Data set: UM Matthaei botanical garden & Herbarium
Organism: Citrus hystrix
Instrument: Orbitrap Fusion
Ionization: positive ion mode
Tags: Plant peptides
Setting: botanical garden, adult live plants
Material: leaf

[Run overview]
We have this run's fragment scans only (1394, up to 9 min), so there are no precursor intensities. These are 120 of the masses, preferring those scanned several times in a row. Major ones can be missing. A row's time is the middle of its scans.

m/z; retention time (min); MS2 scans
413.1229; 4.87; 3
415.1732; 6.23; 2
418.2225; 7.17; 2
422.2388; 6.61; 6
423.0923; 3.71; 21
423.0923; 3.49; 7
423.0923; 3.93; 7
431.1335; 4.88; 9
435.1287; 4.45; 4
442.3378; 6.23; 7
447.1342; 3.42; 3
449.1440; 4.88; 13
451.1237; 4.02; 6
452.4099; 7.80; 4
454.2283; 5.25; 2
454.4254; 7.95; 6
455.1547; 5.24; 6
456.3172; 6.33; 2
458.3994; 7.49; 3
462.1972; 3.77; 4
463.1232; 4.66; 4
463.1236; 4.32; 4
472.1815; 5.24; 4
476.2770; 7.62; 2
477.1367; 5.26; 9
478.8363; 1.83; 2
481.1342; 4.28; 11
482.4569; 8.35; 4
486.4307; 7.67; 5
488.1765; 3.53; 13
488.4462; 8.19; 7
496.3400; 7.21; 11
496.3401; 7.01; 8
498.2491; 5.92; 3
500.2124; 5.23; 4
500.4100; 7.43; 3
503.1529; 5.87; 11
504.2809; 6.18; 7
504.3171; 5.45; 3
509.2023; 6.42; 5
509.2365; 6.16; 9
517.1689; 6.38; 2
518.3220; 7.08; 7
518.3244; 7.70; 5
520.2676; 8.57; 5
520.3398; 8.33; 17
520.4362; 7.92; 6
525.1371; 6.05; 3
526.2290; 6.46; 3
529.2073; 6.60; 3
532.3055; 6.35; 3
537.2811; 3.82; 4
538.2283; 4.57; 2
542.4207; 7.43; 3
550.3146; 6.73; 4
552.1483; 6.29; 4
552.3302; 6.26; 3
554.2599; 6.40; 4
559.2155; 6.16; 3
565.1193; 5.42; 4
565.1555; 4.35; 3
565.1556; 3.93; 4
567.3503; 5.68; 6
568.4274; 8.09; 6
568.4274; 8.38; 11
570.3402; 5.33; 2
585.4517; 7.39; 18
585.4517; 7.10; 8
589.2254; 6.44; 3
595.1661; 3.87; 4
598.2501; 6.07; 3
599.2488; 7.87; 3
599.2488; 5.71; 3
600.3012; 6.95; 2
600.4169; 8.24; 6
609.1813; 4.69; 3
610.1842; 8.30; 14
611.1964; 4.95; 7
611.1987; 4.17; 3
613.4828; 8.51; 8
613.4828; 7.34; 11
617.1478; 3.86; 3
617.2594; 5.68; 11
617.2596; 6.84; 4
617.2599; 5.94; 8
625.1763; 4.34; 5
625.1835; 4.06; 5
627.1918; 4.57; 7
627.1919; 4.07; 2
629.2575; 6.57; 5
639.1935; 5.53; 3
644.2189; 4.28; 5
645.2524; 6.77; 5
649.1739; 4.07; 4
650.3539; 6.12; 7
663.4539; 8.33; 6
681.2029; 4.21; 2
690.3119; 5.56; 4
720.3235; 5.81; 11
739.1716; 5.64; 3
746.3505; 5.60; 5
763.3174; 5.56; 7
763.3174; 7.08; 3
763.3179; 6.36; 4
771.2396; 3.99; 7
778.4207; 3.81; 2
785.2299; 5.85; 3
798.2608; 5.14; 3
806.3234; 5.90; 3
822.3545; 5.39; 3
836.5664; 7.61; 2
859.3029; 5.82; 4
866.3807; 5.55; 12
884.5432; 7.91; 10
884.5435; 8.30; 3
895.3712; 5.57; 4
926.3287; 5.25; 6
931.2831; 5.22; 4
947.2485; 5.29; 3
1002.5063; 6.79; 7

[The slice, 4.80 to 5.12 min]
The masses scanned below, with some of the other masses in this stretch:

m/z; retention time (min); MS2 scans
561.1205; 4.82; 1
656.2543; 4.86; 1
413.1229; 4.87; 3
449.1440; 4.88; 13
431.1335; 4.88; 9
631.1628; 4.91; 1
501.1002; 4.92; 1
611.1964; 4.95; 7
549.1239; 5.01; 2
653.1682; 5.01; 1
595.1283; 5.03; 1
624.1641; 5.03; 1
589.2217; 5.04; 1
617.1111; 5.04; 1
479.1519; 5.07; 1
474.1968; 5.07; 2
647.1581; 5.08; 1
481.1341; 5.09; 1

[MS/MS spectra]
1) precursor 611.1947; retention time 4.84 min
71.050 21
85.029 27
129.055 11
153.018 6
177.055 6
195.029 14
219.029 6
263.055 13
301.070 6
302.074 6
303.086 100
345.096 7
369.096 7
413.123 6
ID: [M+H]+ of C28H34O15: Neohesperidin, COc1ccc(C2CC(=O)c3c(O)cc(OC4OC(CO)C(O)C(O)C4OC4OC(C)C(O)C(O)C4O)cc3O2)cc1O, or an isomer much like it. (p = 1.00). Likely class: Flavonoids.
Peak formulas, by exact mass:
  71.050 = C4H7O+
  85.029 = C4H5O2+
  129.055 = C6H9O3+
  153.018 = C7H5O4+
  177.055 = C10H9O3+
  195.029 = C9H7O5+
  219.029 = C11H7O5+
  263.055 = C13H11O6+
  301.070 = C16H13O6+
  303.086 = C16H15O6+
  345.096 = C18H17O7+
  369.096 = C20H17O7+
  413.123 = C22H21O8+

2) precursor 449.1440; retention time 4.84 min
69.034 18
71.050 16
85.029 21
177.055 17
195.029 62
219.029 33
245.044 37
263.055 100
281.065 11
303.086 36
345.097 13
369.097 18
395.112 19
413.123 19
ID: Ion formula C22H25O10+; adduct and structure open. (p = 1.00). Likely class: Flavonoids.
Peak formulas, by exact mass:
  69.034 = C4H5O+
  71.050 = C4H7O+
  85.029 = C4H5O2+
  177.055 = C10H9O3+
  195.029 = C9H7O5+
  219.029 = C11H7O5+
  245.044 = C13H9O5+
  263.055 = C13H11O6+
  281.065 = C13H13O7+
  303.086 = C16H15O6+
  345.097 = C18H17O7+
  369.097 = C20H17O7+
  395.112 = C22H19O7+ (3 H2O lost)
  413.123 = C22H21O8+ (2 H2O lost)

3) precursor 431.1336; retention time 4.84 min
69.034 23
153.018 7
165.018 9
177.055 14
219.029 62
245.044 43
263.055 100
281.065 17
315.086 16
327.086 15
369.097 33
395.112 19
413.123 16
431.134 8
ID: Ion formula C22H23O9+; adduct and structure open. (p = 0.99). Likely class: Flavonoids.
Peak formulas, by exact mass:
  69.034 = C4H5O+
  153.018 = C7H5O4+
  165.018 = C8H5O4+
  177.055 = C10H9O3+
  219.029 = C11H7O5+
  245.044 = C13H9O5+
  263.055 = C13H11O6+
  281.065 = C13H13O7+
  315.086 = C17H15O6+
  327.086 = C18H15O6+
  369.097 = C20H17O7+ (C2H6O2 lost)
  395.112 = C22H19O7+ (2 H2O lost)
  413.123 = C22H21O8+ (H2O lost)
  431.134 = C22H23O9+ (precursor)

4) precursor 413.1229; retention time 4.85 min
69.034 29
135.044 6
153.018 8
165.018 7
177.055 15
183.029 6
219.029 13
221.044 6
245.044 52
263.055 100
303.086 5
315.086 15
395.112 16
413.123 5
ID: Ion formula C22H21O8+; adduct and structure open. (p = 0.98).
Peak formulas, by exact mass:
  69.034 = C4H5O+
  135.044 = C8H7O2+
  153.018 = C7H5O4+
  165.018 = C8H5O4+
  177.055 = C10H9O3+
  183.029 = C8H7O5+
  219.029 = C11H7O5+
  221.044 = C11H9O5+
  245.044 = C13H9O5+
  263.055 = C13H11O6+
  303.086 = C16H15O6+
  315.086 = C17H15O6+ (C5H6O2 lost)
  395.112 = C22H19O7+ (H2O lost)
  413.123 = C22H21O8+ (precursor)

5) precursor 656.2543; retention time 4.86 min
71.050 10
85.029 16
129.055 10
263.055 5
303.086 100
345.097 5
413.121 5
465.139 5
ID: C30H42NO15+; most likely C30H38O15 as [M+NH4]+. No structure assigned. (p = 0.99). Likely class: Flavonoids.
Peak formulas, by exact mass:
  71.050 = C4H7O+
  85.029 = C4H5O2+
  129.055 = C6H9O3+
  263.055 = C13H11O6+
  303.086 = C16H15O6+
  345.097 = C18H17O7+
  465.139 = C22H25O11+

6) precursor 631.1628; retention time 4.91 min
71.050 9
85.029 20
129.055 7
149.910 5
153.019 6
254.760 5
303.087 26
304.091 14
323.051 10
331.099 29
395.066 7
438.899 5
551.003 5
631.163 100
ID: Tentative composition C28H32NaO15+. (p = 0.51).
Peak formulas, by exact mass:
  71.050 = C4H7O+
  85.029 = C4H5O2+
  129.055 = C6H9O3+
  153.019 = C7H5O4+
  303.087 = C16H15O6+
  331.099 = C12H20NaO9+
  631.163 = C28H32NaO15+ (precursor)

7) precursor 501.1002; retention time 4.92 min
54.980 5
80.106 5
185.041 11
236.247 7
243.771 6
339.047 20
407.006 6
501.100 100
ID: Ion formula C22H22NaO12+; adduct and structure open. (p = 0.96).
Peak formulas, by exact mass:
  54.980 = NaO2+
  185.041 = C6H10NaO5+
  339.047 = C16H12NaO7+
  501.100 = C22H22NaO12+ (precursor)
Chance of each structure for C22H22O12 [M+Na]+:
  Nepitrin, COc1c(OC2OC(CO)C(O)C(O)C2O)cc2oc(-c3ccc(O)c(O)c3)cc(=O)c2c1O: 0.20
  COc1cc(C2Oc3cc(O)cc(O)c3C(=O)C2=O)ccc1OC1OC(O)C(O)C(O)C1CO: 0.03
  other: 0.77

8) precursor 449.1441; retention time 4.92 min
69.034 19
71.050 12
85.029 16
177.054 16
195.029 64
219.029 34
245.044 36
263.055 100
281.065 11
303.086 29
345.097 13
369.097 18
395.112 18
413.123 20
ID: Ion formula C22H25O10+; adduct and structure open. (p = 1.00). Likely class: Flavonoids.
Peak formulas, by exact mass:
  69.034 = C4H5O+
  71.050 = C4H7O+
  85.029 = C4H5O2+
  177.054 = C10H9O3+
  195.029 = C9H7O5+
  219.029 = C11H7O5+
  245.044 = C13H9O5+
  263.055 = C13H11O6+
  281.065 = C13H13O7+
  303.086 = C16H15O6+
  345.097 = C18H17O7+
  369.097 = C20H17O7+
  395.112 = C22H19O7+ (3 H2O lost)
  413.123 = C22H21O8+ (2 H2O lost)

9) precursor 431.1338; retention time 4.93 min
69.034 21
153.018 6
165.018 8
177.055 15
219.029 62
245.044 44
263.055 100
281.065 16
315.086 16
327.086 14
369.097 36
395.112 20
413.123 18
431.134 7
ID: Ion formula C22H23O9+; adduct and structure open. (p = 0.99). Likely class: Flavonoids.
Peak formulas, by exact mass:
  69.034 = C4H5O+
  153.018 = C7H5O4+
  165.018 = C8H5O4+
  177.055 = C10H9O3+
  219.029 = C11H7O5+
  245.044 = C13H9O5+
  263.055 = C13H11O6+
  281.065 = C13H13O7+
  315.086 = C17H15O6+
  327.086 = C18H15O6+
  369.097 = C20H17O7+ (C2H6O2 lost)
  395.112 = C22H19O7+ (2 H2O lost)
  413.123 = C22H21O8+ (H2O lost)
  431.134 = C22H23O9+ (precursor)

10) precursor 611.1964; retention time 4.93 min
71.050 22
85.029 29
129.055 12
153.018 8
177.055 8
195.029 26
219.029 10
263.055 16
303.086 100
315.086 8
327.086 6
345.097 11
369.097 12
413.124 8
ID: [M+H]+, C28H34O15, COc1ccc(C2CC(=O)c3c(O)cc(OC4OC(CO)C(O)C(O)C4OC4OC(C)C(O)C(O)C4O)cc3O2)cc1O, Neohesperidin [level 2] Alternative with the same formula: Hesperidin (COc1ccc(C2CC(=O)c3c(O)cc(OC4OC(COC5OC(C)C(O)C(O)C5O)C(O)C(O)C4O)cc3O2)cc1O). (Flavonoids).
Peak formulas, by exact mass:
  71.050 = C4H7O+
  85.029 = C4H5O2+
  129.055 = C6H9O3+
  153.018 = C7H5O4+
  177.055 = C10H9O3+
  195.029 = C9H7O5+
  219.029 = C11H7O5+
  263.055 = C13H11O6+
  303.086 = C16H15O6+
  315.086 = C17H15O6+
  327.086 = C18H15O6+
  345.097 = C18H17O7+
  369.097 = C20H17O7+
  413.124 = C22H21O8+

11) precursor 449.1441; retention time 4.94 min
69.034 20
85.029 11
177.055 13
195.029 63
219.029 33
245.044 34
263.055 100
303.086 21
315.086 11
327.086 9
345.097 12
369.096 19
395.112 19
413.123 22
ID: Ion formula C22H25O10+; adduct and structure open. (p = 1.00). Likely class: Flavonoids.
Peak formulas, by exact mass:
  69.034 = C4H5O+
  85.029 = C4H5O2+
  177.055 = C10H9O3+
  195.029 = C9H7O5+
  219.029 = C11H7O5+
  245.044 = C13H9O5+
  263.055 = C13H11O6+
  303.086 = C16H15O6+
  315.086 = C17H15O6+
  327.086 = C18H15O6+
  345.097 = C18H17O7+
  369.096 = C20H17O7+
  395.112 = C22H19O7+ (3 H2O lost)
  413.123 = C22H21O8+ (2 H2O lost)

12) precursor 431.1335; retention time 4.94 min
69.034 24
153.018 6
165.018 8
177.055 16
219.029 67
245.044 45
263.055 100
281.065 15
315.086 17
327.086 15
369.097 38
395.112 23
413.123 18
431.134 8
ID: Ion formula C22H23O9+; adduct and structure open. (p = 0.99). Likely class: Flavonoids.
Peak formulas, by exact mass:
  69.034 = C4H5O+
  153.018 = C7H5O4+
  165.018 = C8H5O4+
  177.055 = C10H9O3+
  219.029 = C11H7O5+
  245.044 = C13H9O5+
  263.055 = C13H11O6+
  281.065 = C13H13O7+
  315.086 = C17H15O6+
  327.086 = C18H15O6+
  369.097 = C20H17O7+ (C2H6O2 lost)
  395.112 = C22H19O7+ (2 H2O lost)
  413.123 = C22H21O8+ (H2O lost)
  431.134 = C22H23O9+ (precursor)

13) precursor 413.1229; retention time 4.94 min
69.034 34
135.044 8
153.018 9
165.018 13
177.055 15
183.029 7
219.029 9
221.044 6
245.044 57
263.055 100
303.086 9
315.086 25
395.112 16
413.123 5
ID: Ion formula C22H21O8+; adduct and structure open. (p = 0.98).
Peak formulas, by exact mass:
  69.034 = C4H5O+
  135.044 = C8H7O2+
  153.018 = C7H5O4+
  165.018 = C8H5O4+
  177.055 = C10H9O3+
  183.029 = C8H7O5+
  219.029 = C11H7O5+
  221.044 = C11H9O5+
  245.044 = C13H9O5+
  263.055 = C13H11O6+
  303.086 = C16H15O6+
  315.086 = C17H15O6+ (C5H6O2 lost)
  395.112 = C22H19O7+ (H2O lost)
  413.123 = C22H21O8+ (precursor)

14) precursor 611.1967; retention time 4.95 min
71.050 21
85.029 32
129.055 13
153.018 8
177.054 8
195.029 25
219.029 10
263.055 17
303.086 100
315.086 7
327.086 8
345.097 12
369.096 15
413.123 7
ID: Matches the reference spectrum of Neohesperidin. Formula C28H34O15, ion [M+H]+, structure C1(O)C(CO)OC(Oc2cc(O)c3c(c2)OC(c2ccc(OC)c(O)c2)CC3=O)C(OC2OC(C)C(O)C(O)C2O)C1O. Alternative with the same formula: Hesperidin (COc1ccc(C2CC(=O)c3c(O)cc(OC4OC(COC5OC(C)C(O)C(O)C5O)C(O)C(O)C4O)cc3O2)cc1O). Class: Phenylpropanoids and polyketides / Flavonoids.
Peak formulas, by exact mass:
  71.050 = C4H7O+
  85.029 = C4H5O2+
  129.055 = C6H9O3+
  153.018 = C7H5O4+
  177.054 = C10H9O3+
  195.029 = C9H7O5+
  219.029 = C11H7O5+
  263.055 = C13H11O6+
  303.086 = C16H15O6+
  315.086 = C17H15O6+
  327.086 = C18H15O6+
  345.097 = C18H17O7+
  369.096 = C20H17O7+
  413.123 = C22H21O8+

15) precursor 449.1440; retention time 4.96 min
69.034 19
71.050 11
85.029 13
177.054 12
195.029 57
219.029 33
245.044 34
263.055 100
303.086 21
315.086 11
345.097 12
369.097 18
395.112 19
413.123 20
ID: Ion formula C22H25O10+; adduct and structure open. (p = 0.99). Likely class: Flavonoids.
Peak formulas, by exact mass:
  69.034 = C4H5O+
  71.050 = C4H7O+
  85.029 = C4H5O2+
  177.054 = C10H9O3+
  195.029 = C9H7O5+
  219.029 = C11H7O5+
  245.044 = C13H9O5+
  263.055 = C13H11O6+
  303.086 = C16H15O6+
  315.086 = C17H15O6+
  345.097 = C18H17O7+
  369.097 = C20H17O7+
  395.112 = C22H19O7+ (3 H2O lost)
  413.123 = C22H21O8+ (2 H2O lost)

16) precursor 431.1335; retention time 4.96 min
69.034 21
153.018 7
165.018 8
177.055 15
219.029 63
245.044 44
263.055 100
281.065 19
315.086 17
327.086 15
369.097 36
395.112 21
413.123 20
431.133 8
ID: Ion formula C22H23O9+; adduct and structure open. (p = 0.99). Likely class: Flavonoids.
Peak formulas, by exact mass:
  69.034 = C4H5O+
  153.018 = C7H5O4+
  165.018 = C8H5O4+
  177.055 = C10H9O3+
  219.029 = C11H7O5+
  245.044 = C13H9O5+
  263.055 = C13H11O6+
  281.065 = C13H13O7+
  315.086 = C17H15O6+
  327.086 = C18H15O6+
  369.097 = C20H17O7+ (C2H6O2 lost)
  395.112 = C22H19O7+ (2 H2O lost)
  413.123 = C22H21O8+ (H2O lost)
  431.133 = C22H23O9+ (precursor)

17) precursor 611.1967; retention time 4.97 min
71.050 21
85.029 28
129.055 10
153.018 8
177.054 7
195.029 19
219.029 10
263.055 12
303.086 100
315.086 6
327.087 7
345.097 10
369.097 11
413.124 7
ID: [M+H]+ of C28H34O15: Neohesperidin, COc1ccc(C2CC(=O)c3c(O)cc(OC4OC(CO)C(O)C(O)C4OC4OC(C)C(O)C(O)C4O)cc3O2)cc1O, or an isomer much like it. (p = 1.00). Likely class: Flavonoids.
Peak formulas, by exact mass:
  71.050 = C4H7O+
  85.029 = C4H5O2+
  129.055 = C6H9O3+
  153.018 = C7H5O4+
  177.054 = C10H9O3+
  195.029 = C9H7O5+
  219.029 = C11H7O5+
  263.055 = C13H11O6+
  303.086 = C16H15O6+
  315.086 = C17H15O6+
  327.087 = C18H15O6+
  345.097 = C18H17O7+
  369.097 = C20H17O7+
  413.124 = C22H21O8+

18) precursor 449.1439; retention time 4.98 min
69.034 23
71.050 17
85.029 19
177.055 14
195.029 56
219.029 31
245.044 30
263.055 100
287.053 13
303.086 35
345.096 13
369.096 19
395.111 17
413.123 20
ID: C22H25O10+; most likely C22H24O10 as [M+H]+. No structure assigned. (p = 0.99). Likely class: Flavonoids.
Peak formulas, by exact mass:
  69.034 = C4H5O+
  71.050 = C4H7O+
  85.029 = C4H5O2+
  177.055 = C10H9O3+
  195.029 = C9H7O5+
  219.029 = C11H7O5+
  245.044 = C13H9O5+
  263.055 = C13H11O6+
  303.086 = C16H15O6+
  345.096 = C18H17O7+
  369.096 = C20H17O7+
  413.123 = C22H21O8+ (2 H2O lost)

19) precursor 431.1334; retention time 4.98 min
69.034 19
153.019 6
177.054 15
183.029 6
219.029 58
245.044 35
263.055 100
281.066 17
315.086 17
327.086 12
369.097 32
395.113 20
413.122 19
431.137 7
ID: Appears at about the same time as scan 18, and together they fit one molecule, C22H24O10, as [M+H]+ there and [M+H-H2O]+ here. The ion is then C22H23O9+.
Peak formulas, by exact mass:
  69.034 = C4H5O+
  153.019 = C7H5O4+
  177.054 = C10H9O3+
  183.029 = C8H7O5+
  219.029 = C11H7O5+
  245.044 = C13H9O5+
  263.055 = C13H11O6+
  281.066 = C13H13O7+
  315.086 = C17H15O6+
  327.086 = C18H15O6+
  369.097 = C20H17O7+ (C2H6O2 lost)
  395.113 = C22H19O7+ (2 H2O lost)
  413.122 = C22H21O8+ (H2O lost)
  431.137 = C22H23O9+ (precursor)

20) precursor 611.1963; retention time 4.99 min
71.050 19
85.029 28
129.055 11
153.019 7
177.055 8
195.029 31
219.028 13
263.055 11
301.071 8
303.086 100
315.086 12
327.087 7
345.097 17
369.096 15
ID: Putatively Neohesperidin (C28H34O15, [M+H]+): COc1ccc(C2CC(=O)c3c(O)cc(OC4OC(CO)C(O)C(O)C4OC4OC(C)C(O)C(O)C4O)cc3O2)cc1O The isomer Hesperidin (COc1ccc(C2CC(=O)c3c(O)cc(OC4OC(COC5OC(C)C(O)C(O)C5O)C(O)C(O)C4O)cc3O2)cc1O) fits about as well. Belongs to Phenylpropanoids and polyketides / Flavonoids.
Peak formulas, by exact mass:
  71.050 = C4H7O+
  85.029 = C4H5O2+
  129.055 = C6H9O3+
  153.019 = C7H5O4+
  177.055 = C10H9O3+
  195.029 = C9H7O5+
  219.028 = C11H7O5+
  263.055 = C13H11O6+
  303.086 = C16H15O6+
  315.086 = C17H15O6+
  327.087 = C18H15O6+
  345.097 = C18H17O7+

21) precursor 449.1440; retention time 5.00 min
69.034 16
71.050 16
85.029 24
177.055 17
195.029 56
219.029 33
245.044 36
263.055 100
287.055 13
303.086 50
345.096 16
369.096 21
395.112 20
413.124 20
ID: Ion formula C22H25O10+; adduct and structure open. (p = 1.00). Likely class: Flavonoids.
Peak formulas, by exact mass:
  69.034 = C4H5O+
  71.050 = C4H7O+
  85.029 = C4H5O2+
  177.055 = C10H9O3+
  195.029 = C9H7O5+
  219.029 = C11H7O5+
  245.044 = C13H9O5+
  263.055 = C13H11O6+
  287.055 = C15H11O6+
  303.086 = C16H15O6+
  345.096 = C18H17O7+
  395.112 = C22H19O7+ (3 H2O lost)
  413.124 = C22H21O8+ (2 H2O lost)

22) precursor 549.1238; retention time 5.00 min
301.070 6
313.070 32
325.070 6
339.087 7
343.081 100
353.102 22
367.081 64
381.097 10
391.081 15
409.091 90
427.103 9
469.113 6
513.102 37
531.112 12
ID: C25H25O14+; most likely C25H24O14 as [M+H]+. No structure assigned. (p = 1.00). Likely class: Flavonoids.
Peak formulas, by exact mass:
  313.070 = C17H13O6+
  325.070 = C18H13O6+
  339.087 = C19H15O6+
  343.081 = C18H15O7+
  353.102 = C20H17O6+
  367.081 = C20H15O7+
  381.097 = C21H17O7+
  391.081 = C22H15O7+
  409.091 = C22H17O8+
  427.103 = C22H19O9+
  469.113 = C24H21O10+ (CH4O4 lost)
  513.102 = C25H21O12+ (2 H2O lost)
  531.112 = C25H23O13+ (H2O lost)
Chance of each structure for C25H24O14 [M+H]+:
  COc1cc(-c2cc(=O)c3c(O)c(C4OC(COC(=O)CC(=O)O)C(O)C(O)C4O)c(O)cc3o2)ccc1O (in silico): 0.16
  COc1ccc(-c2cc(=O)c3c(O)c(C4OC(COC(=O)CC(=O)O)C(O)C(O)C4O)c(O)cc3o2)cc1O (in silico): 0.03
  other: 0.81

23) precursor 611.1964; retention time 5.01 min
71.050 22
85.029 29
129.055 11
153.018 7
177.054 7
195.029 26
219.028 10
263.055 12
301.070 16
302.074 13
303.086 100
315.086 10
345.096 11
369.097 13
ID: Neutral formula C28H34O15 ([M+H]+); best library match Neohesperidin, SMILES COc1ccc(C2CC(=O)c3c(O)cc(OC4OC(CO)C(O)C(O)C4OC4OC(C)C(O)C(O)C4O)cc3O2)cc1O. Alternative with the same formula: Hesperidin (COc1ccc(C2CC(=O)c3c(O)cc(OC4OC(COC5OC(C)C(O)C(O)C5O)C(O)C(O)C4O)cc3O2)cc1O). Belongs to Flavonoids.
Peak formulas, by exact mass:
  71.050 = C4H7O+
  85.029 = C4H5O2+
  129.055 = C6H9O3+
  153.018 = C7H5O4+
  177.054 = C10H9O3+
  195.029 = C9H7O5+
  219.028 = C11H7O5+
  263.055 = C13H11O6+
  301.070 = C16H13O6+
  303.086 = C16H15O6+
  315.086 = C17H15O6+
  345.096 = C18H17O7+
  369.097 = C20H17O7+

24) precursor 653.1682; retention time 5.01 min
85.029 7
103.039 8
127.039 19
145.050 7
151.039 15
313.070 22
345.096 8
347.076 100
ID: Ion formula C29H33O17+; adduct and structure open. (p = 1.00).
Peak formulas, by exact mass:
  85.029 = C4H5O2+
  103.039 = C4H7O3+
  127.039 = C6H7O3+
  145.050 = C6H9O4+
  151.039 = C8H7O3+
  313.070 = C17H13O6+
  345.096 = C18H17O7+
  347.076 = C17H15O8+

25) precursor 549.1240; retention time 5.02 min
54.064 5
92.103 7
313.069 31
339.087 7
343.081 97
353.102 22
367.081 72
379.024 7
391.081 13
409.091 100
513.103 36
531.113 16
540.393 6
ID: C25H25O14+; most likely C25H24O14 as [M+H]+. No structure assigned. (p = 0.99). Likely class: Flavonoids.
Peak formulas, by exact mass:
  339.087 = C19H15O6+
  343.081 = C18H15O7+
  353.102 = C20H17O6+
  367.081 = C20H15O7+
  391.081 = C22H15O7+
  409.091 = C22H17O8+
  513.103 = C25H21O12+ (2 H2O lost)
  531.113 = C25H23O13+ (H2O lost)
Chance of each structure for C25H24O14 [M+H]+:
  COc1cc(-c2cc(=O)c3c(O)c(C4OC(COC(=O)CC(=O)O)C(O)C(O)C4O)c(O)cc3o2)ccc1O (in silico): 0.16
  COc1ccc(-c2cc(=O)c3c(O)c(C4OC(COC(=O)CC(=O)O)C(O)C(O)C4O)c(O)cc3o2)cc1O (in silico): 0.03
  other: 0.81

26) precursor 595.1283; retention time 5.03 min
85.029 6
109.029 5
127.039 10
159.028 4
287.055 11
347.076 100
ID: C26H27O16+; most likely C26H26O16 as [M+H]+. No structure assigned. (p = 0.98). Likely class: Flavonoids.
Peak formulas, by exact mass:
  85.029 = C4H5O2+
  109.029 = C6H5O2+
  127.039 = C6H7O3+
  159.028 = C6H7O5+
  287.055 = C15H11O6+
  347.076 = C17H15O8+

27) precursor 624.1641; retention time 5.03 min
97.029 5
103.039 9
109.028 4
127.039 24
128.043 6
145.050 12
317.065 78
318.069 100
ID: Tentatively COc1cc(-c2oc3cc(O)cc(O)c3c(=O)c2OC2OC(COC(=O)CC(C)(O)CC(=O)O)C(O)C(O)C2O)ccc1O or a related isomer (C28H30O16, [M+H]+). What was isolated is the M+1 isotope of that ion. (p = 0.52)

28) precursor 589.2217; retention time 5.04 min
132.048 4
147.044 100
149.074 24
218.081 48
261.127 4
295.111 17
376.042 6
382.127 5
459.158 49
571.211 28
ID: Neutral losses: H2O to 571.211. Candidate ion formulas, none certain: C29H37N2O9S+, score 0.60. If right, neutral C29H36N2O9S, [M+H]+. Assuming C29H37N2O9S+: assigned product ions: 571.211 C29H35N2O8S+, 459.158 C23H27N2O6S+, 295.111 C14H19N2O3S+, 261.127 C11H21N2O3S+, 218.081 C12H12NO3+, 149.074 C5H13N2OS+, 147.044 C9H7O2+, 132.048 C5H10NOS+. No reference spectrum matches.

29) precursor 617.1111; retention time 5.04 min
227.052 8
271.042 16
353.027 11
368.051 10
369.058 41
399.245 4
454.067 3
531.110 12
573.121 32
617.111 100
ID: Elutes with scan 26, and the two masses fit one molecule, C26H26O16, as [M+H]+ there and [M+Na]+ here. So this ion is probably C26H26NaO16+.
Peak formulas, by exact mass:
  271.042 = C9H12NaO8+
  353.027 = C16H10NaO8+
  368.051 = C17H13NaO8+•
  369.058 = C17H14NaO8+
  531.110 = C23H24NaO13+ (C3H2O3 lost)
  573.121 = C25H26NaO14+ (CO2 lost)
  617.111 = C26H26NaO16+ (precursor)
Chance of each structure for C26H26O16 [M+Na]+:
  COc1cc(-c2oc3cc(O)cc(O)c3c(=O)c2OC2OC(COC(=O)CC(=O)O)C(O)C(O)C2O)cc(OC)c1O (in silico): 0.14
  other: 0.86

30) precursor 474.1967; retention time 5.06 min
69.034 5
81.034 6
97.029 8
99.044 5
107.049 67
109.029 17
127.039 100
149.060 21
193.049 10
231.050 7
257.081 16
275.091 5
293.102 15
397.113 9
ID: C21H32NO11+; most likely C21H28O11 as [M+NH4]+. No structure assigned. (p = 0.70).
Peak formulas, by exact mass:
  69.034 = C4H5O+
  81.034 = C5H5O+
  97.029 = C5H5O2+
  99.044 = C5H7O2+
  107.049 = C7H7O+
  109.029 = C6H5O2+
  127.039 = C6H7O3+
  149.060 = C9H9O2+
  193.049 = C10H9O4+
  231.050 = C9H11O7+
  257.081 = C15H13O4+
  293.102 = C15H17O6+
  397.113 = C18H21O10+

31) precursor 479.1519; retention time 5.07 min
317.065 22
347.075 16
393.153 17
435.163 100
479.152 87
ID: Elutes with scan 30, and the two masses fit one molecule, C21H28O11, as [M+NH4]+ there and [M+Na]+ here. The ion is then C21H28NaO11+.
Peak formulas, by exact mass:
  347.075 = C15H16NaO8+
  393.153 = C18H26NaO8+ (C3H2O3 lost)
  435.163 = C20H28NaO9+ (CO2 lost)
  479.152 = C21H28NaO11+ (precursor)

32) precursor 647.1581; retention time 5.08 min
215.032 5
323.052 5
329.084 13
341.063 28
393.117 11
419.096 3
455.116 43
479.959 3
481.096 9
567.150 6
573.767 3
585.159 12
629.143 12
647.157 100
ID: Ion formula C28H32NaO16+; adduct and structure open. (p = 0.99).
Peak formulas, by exact mass:
  215.032 = C10H8NaO4+
  323.052 = C16H12NaO6+
  329.084 = C12H18NaO9+
  341.063 = C16H14NaO7+
  393.117 = C17H22NaO9+
  419.096 = C18H20NaO10+
  455.116 = C18H24NaO12+
  481.096 = C19H22NaO13+
  585.159 = C27H30NaO13+ (CH2O3 lost)
  647.157 = C28H32NaO16+ (precursor)

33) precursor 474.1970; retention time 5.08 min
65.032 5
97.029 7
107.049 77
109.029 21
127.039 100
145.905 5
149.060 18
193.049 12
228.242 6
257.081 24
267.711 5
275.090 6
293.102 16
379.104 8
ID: C21H32NO11+; most likely C21H28O11 as [M+NH4]+. No structure assigned. (p = 0.71).
Peak formulas, by exact mass:
  97.029 = C5H5O2+
  107.049 = C7H7O+
  109.029 = C6H5O2+
  127.039 = C6H7O3+
  149.060 = C9H9O2+
  193.049 = C10H9O4+
  257.081 = C15H13O4+
  293.102 = C15H17O6+
  379.104 = C18H19O9+

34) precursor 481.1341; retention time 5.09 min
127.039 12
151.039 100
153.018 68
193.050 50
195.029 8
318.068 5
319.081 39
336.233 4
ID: Ion formula C22H25O12+; adduct and structure open. (p = 1.00). Likely class: Flavonoids.
Peak formulas, by exact mass:
  127.039 = C6H7O3+
  151.039 = C8H7O3+
  153.018 = C7H5O4+
  193.050 = C10H9O4+
  195.029 = C9H7O5+
  319.081 = C16H15O7+

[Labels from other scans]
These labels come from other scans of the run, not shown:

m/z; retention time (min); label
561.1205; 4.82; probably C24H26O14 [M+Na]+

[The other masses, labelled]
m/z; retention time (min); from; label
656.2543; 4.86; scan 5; probably C30H38O15 [M+NH4]+
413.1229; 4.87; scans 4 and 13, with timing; probably [M+H-2H2O]+ of the molecule that gives 449.1440 (C22H24O10)
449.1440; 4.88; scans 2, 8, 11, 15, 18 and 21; probably C22H24O10 [M+H]+
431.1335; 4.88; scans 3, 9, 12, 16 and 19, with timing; probably [M+H-H2O]+ of the molecule that gives 449.1440 (C22H24O10)
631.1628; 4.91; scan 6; tentatively C28H32NaO15+
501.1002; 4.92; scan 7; C22H22NaO12+
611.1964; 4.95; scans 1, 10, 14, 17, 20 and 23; Neohesperidin or an isomer, C28H34O15 [M+H]+
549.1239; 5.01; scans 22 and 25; probably C25H24O14 [M+H]+
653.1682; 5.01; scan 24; C29H33O17+
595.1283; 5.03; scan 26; probably C26H26O16 [M+H]+
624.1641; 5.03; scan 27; perhaps an isotope peak of C28H31O16+
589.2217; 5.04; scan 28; unassigned
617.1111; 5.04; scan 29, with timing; probably [M+Na]+ of the molecule that gives 595.1283 (C26H26O16)
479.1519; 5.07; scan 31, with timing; probably [M+Na]+ of the molecule that gives 474.1968 (C21H28O11)
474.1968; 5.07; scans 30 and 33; probably C21H28O11 [M+NH4]+
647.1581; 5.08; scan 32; C28H32NaO16+
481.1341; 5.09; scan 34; C22H25O12+

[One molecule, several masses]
- At 4.88 min, 3 masses probably come from one molecule, C22H24O10: 449.1440 [M+H]+, 431.1335 [M+H-H2O]+ and 413.1229 [M+H-2H2O]+.
- At 5.03 min, 2 masses probably come from one molecule, C26H26O16: 595.1283 [M+H]+ and 617.1111 [M+Na]+.
- At 5.07 min, 2 masses probably come from one molecule, C21H28O11: 474.1968 [M+NH4]+ and 479.1519 [M+Na]+.